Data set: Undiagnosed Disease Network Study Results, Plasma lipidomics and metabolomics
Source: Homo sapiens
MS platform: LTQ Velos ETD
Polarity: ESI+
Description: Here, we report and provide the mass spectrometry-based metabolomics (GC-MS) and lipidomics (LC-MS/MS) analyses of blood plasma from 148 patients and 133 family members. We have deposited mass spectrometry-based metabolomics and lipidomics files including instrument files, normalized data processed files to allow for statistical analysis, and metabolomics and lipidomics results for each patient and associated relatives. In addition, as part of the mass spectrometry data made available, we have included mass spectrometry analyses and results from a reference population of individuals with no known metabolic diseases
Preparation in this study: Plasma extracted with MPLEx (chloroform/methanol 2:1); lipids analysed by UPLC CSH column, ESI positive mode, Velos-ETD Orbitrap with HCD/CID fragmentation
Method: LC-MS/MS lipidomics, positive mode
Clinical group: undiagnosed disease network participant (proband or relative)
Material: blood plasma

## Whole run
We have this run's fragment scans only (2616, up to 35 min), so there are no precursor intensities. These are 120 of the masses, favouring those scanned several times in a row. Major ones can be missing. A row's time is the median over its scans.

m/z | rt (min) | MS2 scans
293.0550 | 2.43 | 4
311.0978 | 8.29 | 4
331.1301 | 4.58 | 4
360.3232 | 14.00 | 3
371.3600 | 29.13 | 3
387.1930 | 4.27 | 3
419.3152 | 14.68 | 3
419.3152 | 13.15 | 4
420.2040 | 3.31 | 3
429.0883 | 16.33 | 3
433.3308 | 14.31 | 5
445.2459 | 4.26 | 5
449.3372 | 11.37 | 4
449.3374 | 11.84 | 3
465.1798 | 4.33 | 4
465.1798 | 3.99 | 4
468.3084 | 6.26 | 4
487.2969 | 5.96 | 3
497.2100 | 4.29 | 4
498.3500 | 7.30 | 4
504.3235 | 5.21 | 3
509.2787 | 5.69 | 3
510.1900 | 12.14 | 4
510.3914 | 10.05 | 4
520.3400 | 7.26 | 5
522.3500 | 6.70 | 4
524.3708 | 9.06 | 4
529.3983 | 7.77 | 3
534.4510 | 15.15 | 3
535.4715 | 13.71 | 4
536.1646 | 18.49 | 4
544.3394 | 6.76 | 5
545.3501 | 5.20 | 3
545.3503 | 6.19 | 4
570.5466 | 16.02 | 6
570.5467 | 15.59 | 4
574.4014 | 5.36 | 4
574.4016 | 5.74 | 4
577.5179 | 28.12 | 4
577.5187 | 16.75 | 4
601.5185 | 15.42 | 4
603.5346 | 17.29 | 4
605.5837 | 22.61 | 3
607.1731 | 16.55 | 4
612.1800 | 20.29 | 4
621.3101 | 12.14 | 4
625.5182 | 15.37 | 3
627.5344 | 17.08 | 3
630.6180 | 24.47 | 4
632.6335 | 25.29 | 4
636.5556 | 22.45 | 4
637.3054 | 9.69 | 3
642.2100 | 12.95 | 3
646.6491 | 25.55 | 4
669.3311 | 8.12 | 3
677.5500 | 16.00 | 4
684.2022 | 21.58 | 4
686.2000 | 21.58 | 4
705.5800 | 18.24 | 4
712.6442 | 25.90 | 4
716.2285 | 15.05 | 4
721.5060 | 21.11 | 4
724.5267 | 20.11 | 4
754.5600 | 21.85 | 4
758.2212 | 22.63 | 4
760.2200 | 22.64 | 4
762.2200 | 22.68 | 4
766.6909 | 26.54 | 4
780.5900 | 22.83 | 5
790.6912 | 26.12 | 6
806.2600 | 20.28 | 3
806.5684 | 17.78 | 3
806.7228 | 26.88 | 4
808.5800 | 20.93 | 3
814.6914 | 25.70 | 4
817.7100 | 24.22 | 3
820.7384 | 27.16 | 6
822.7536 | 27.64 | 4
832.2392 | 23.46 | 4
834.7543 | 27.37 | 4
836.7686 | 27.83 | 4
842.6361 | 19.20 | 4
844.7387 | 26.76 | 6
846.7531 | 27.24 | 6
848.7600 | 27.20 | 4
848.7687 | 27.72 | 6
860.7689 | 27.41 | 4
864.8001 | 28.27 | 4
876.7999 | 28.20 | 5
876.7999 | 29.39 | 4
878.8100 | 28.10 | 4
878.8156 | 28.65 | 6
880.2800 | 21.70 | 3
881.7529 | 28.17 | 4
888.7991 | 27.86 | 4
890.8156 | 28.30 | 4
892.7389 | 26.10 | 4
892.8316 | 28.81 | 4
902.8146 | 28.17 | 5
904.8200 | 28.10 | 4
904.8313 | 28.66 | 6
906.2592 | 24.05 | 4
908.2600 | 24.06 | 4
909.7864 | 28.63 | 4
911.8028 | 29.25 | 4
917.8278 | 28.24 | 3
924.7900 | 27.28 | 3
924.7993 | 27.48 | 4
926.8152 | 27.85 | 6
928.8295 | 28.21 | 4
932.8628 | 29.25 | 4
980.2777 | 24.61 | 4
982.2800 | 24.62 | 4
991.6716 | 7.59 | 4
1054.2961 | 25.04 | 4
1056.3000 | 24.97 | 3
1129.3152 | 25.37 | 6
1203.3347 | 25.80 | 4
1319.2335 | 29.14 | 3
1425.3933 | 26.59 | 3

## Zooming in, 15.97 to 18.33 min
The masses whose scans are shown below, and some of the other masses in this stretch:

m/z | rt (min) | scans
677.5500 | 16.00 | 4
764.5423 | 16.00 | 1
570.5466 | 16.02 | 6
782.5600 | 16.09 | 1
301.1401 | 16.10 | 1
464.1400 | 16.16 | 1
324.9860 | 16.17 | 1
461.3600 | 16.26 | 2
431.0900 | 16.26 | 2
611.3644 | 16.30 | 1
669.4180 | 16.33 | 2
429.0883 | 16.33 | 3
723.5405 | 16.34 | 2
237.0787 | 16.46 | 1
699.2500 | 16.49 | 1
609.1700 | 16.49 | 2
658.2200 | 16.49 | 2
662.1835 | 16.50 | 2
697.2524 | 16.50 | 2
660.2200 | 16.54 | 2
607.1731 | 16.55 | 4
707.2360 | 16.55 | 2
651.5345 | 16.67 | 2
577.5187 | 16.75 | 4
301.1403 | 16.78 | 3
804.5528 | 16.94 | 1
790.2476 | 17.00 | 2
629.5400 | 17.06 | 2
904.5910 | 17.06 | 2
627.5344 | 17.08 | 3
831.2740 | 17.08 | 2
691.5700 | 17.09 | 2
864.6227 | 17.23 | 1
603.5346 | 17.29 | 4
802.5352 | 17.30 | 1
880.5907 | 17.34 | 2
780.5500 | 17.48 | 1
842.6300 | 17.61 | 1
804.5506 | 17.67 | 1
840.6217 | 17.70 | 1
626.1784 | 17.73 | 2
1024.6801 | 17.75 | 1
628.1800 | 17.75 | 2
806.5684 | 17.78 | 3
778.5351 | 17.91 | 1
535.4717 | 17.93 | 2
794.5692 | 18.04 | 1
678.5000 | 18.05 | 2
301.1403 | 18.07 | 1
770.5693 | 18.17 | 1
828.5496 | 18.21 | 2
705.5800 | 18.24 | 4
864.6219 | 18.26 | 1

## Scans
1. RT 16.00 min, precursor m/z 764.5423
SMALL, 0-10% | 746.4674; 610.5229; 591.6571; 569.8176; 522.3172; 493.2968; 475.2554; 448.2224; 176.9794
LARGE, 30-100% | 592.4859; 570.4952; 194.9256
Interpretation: Best ion formula, uncertain: C40H79NO10P+. This scan alone may not settle the call.

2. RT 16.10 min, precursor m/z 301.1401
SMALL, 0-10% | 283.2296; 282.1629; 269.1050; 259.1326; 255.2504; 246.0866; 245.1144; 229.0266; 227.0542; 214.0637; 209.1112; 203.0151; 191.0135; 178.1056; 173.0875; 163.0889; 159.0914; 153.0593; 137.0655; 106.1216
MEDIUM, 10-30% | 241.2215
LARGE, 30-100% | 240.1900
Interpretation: Composition C16H22NaO4+; not identified further. Another ion of the same compound would help confirm this.

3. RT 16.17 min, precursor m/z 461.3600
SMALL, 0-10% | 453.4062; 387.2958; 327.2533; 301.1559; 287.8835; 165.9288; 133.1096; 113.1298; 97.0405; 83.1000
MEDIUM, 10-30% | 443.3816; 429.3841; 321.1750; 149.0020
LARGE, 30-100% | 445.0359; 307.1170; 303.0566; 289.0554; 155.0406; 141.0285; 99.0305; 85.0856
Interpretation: Best ion formula, uncertain: C29H49O4+. This scan alone may not settle the call. Much of the strong signal is not assigned to this ion.

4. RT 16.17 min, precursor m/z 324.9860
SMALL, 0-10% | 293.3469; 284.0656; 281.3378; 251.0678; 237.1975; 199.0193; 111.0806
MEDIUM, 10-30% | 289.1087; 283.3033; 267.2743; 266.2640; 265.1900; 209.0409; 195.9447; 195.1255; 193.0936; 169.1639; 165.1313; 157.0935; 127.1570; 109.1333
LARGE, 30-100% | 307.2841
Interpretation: Losses from the precursor: C5H7NO3 to 195.9447. Small ions: 111.0806 C7H11O+. No formula scored well. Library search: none.

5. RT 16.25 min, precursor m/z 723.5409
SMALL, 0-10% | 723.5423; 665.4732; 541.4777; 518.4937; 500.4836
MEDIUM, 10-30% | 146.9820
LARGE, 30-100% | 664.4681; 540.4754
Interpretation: Losses from the precursor: C3H9N to 664.4681. A weak lead: SM 34:2;O2, C39H77N2O6P, [M+Na]+.

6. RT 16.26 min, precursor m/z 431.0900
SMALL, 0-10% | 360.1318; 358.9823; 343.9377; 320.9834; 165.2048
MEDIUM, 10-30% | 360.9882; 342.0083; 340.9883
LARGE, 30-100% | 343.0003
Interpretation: Reads as inorganic or metal-containing ion. This scan alone may not settle the call.

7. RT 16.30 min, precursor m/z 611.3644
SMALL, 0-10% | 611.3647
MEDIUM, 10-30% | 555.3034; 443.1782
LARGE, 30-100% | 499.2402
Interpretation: Losses from the precursor: C4H8 to 555.3034. Fragments: 555.3034 C36H44O3P+, 499.2402 C32H36O3P+, 443.1782 C28H28O3P+. Best ion formula, uncertain: C40H52O3P+. Class: Benzene and substituted derivatives.
Candidates for C40H51O3P [M+H]+, with the chance of each:
CC(C)(C)c1ccc(OP(Oc2ccc(-c3ccccc3)cc2)Oc2ccc(C(C)(C)C)cc2C(C)(C)C)c(C(C)(C)C)c1 (in silico), p=10%
none of these, p=90%

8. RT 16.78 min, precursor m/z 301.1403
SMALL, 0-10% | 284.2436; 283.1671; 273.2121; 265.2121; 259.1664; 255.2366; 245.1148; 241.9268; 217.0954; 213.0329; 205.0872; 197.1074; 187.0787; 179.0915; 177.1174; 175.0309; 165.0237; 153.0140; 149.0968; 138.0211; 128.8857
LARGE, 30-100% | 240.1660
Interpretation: Composition C16H22NaO4+; not identified further. Another ion of the same compound would help confirm this. Much of the strong signal is not assigned to this ion.

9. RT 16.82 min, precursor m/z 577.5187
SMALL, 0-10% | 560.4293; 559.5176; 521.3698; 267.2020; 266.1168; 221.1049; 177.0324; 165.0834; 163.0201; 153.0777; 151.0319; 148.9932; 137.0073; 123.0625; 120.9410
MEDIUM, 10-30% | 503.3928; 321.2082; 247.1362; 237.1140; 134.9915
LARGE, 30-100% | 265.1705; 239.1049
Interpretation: Composition C37H69O4+; not identified further. This scan alone may not settle the call. Much of the strong signal is not assigned to this ion.

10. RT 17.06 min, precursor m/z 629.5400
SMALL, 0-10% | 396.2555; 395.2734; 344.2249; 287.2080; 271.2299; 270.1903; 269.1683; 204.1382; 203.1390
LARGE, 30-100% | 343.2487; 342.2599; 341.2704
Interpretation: Best ion formula, uncertain: C41H71O4+. What was isolated is the M+2 isotope of that ion.

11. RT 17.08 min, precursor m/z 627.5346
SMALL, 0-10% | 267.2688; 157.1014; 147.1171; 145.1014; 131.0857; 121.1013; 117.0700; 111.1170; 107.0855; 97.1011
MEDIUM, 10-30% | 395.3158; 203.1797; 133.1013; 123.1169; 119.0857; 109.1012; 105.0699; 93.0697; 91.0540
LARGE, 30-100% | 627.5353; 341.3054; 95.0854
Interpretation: Assigned ions: 341.3054 C21H41O3+, 95.0854 C7H11+. Best ion formula, uncertain: C41H71O4+.

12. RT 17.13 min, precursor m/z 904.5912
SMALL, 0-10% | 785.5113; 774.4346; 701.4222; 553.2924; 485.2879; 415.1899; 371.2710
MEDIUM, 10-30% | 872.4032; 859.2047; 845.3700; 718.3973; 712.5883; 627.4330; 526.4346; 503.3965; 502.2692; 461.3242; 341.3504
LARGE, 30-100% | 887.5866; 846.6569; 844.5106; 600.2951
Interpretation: Best ion formula, uncertain: C47H87NO13P+. This scan alone may not settle the call.

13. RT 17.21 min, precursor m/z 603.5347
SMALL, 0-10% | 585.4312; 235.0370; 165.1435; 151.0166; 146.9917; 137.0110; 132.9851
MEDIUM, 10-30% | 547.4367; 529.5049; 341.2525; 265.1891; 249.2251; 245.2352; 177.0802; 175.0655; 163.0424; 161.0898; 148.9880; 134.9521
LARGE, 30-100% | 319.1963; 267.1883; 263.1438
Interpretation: Composition C39H71O4+; not identified further. This scan alone may not settle the call. Much of the strong signal is not assigned to this ion.

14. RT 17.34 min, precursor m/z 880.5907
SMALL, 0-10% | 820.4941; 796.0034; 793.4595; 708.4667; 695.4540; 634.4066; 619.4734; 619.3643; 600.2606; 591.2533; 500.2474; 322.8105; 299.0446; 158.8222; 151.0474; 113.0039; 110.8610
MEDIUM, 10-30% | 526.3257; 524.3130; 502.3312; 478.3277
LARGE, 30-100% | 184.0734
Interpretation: Best ion formula, uncertain: C45H87NO13P+. This scan alone may not settle the call.

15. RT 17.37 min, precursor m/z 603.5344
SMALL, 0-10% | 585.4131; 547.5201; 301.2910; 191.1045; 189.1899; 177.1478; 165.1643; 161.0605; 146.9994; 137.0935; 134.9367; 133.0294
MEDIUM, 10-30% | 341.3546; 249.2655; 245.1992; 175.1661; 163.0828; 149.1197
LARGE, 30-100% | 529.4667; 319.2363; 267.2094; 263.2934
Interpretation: Best ion formula, uncertain: C39H71O4+. This scan alone may not settle the call. Much of the strong signal is not assigned to this ion.

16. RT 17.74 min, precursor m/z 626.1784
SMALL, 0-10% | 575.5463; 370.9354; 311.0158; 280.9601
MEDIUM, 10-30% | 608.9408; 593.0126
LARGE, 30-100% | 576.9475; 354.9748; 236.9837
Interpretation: Reads as siloxane background ion. This scan alone may not settle the call.

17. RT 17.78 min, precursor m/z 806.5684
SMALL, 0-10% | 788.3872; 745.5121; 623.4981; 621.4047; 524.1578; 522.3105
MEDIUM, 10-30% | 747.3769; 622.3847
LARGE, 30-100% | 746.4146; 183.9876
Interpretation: Composition C46H81NO8P+; not identified further. This scan alone may not settle the call.

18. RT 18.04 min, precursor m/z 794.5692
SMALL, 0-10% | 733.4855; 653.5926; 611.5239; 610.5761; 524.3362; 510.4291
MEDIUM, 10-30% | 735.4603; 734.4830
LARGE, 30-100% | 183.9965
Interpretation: Best ion formula, uncertain: C45H81NO8P+. This scan alone may not settle the call. Much of the strong signal is not assigned to this ion.

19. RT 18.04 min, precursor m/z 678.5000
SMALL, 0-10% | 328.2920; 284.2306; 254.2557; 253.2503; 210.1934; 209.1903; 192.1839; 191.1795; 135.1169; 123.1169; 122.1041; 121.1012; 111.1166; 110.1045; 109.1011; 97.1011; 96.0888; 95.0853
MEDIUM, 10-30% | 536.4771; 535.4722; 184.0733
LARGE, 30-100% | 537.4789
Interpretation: Small ions: 109.1011 C8H13+, 95.0853 C7H11+. No formula scored well. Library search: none.

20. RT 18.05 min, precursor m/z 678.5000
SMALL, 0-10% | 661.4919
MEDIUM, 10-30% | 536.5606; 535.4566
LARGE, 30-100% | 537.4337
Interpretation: Best ion formula, uncertain: C44H69ClNO2+. This scan alone may not settle the call.

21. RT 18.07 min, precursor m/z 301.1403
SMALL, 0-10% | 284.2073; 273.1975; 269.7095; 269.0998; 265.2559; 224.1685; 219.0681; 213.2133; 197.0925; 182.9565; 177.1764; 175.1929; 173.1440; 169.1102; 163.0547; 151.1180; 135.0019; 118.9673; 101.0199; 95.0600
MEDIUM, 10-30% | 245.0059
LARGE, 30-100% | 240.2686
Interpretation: Composition C16H22NaO4+; not identified further. Another ion of the same compound would help confirm this.

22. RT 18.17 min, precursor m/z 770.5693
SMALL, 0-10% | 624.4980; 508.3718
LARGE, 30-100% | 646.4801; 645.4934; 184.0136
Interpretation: Best ion formula, uncertain: C43H81NO8P+. Class: Glycerophospholipids.

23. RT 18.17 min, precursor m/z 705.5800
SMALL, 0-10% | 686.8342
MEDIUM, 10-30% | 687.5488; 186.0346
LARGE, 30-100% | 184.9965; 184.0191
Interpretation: Best ion formula, uncertain: C40H82O7P+. This scan alone may not settle the call. Much of the strong signal is not assigned to this ion.

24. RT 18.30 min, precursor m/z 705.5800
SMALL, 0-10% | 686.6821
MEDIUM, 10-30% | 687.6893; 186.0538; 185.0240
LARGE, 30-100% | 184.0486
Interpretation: Best ion formula, uncertain: C40H82O7P+. This scan alone may not settle the call.

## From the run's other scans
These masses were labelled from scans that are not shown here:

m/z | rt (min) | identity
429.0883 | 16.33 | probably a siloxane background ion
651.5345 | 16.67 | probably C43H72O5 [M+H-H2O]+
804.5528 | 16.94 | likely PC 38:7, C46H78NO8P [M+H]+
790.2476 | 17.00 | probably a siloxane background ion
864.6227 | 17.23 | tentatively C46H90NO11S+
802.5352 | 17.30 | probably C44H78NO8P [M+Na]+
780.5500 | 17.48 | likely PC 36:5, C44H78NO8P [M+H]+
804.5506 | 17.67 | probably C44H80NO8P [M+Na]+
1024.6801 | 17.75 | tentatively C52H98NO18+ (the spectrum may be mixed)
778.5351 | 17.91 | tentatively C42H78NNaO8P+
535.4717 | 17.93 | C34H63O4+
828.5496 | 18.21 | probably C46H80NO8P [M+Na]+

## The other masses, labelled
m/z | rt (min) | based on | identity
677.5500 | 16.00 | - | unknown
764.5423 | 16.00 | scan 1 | tentatively C40H79NO10P+
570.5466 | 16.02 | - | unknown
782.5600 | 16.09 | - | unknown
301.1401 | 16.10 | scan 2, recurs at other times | probably C16H22NaO4+ (perhaps background, or a peak's tail)
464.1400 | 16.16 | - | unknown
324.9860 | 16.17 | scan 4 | unknown
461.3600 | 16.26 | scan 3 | tentatively C29H49O4+ (the spectrum may be mixed)
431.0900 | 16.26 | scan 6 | probably an inorganic or metal-containing ion
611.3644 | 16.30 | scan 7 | tentatively C40H52O3P+
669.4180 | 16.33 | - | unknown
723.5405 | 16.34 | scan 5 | tentatively SM 34:2;O2, C39H77N2O6P [M+Na]+
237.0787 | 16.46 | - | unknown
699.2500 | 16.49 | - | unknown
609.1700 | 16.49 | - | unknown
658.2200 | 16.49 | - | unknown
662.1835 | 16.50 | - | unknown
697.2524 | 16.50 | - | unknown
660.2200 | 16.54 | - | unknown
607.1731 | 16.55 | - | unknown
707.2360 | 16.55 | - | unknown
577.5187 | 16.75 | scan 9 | probably C37H69O4+ (the spectrum may be mixed)
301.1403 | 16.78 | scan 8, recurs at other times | probably C16H22NaO4+ (the spectrum may be mixed) (perhaps background, or a peak's tail)
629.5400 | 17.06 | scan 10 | perhaps an isotope peak of C41H71O4+
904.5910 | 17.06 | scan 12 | tentatively C47H87NO13P+
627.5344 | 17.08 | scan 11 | tentatively C41H71O4+
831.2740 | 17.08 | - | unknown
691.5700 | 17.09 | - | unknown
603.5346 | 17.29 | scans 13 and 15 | probably C39H71O4+ (the spectrum may be mixed)
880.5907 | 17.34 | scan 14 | tentatively C45H87NO13P+
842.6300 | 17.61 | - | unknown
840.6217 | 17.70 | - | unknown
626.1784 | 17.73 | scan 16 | probably a siloxane background ion
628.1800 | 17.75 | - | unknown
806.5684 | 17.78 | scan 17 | probably C46H81NO8P+
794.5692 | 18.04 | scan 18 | tentatively C45H81NO8P+ (the spectrum may be mixed)
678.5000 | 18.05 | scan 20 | tentatively C44H69ClNO2+
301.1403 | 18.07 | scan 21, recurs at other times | probably C16H22NaO4+ (perhaps background, or a peak's tail)
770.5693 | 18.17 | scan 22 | tentatively C43H81NO8P+
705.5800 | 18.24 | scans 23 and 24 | tentatively C40H82O7P+ (the spectrum may be mixed)
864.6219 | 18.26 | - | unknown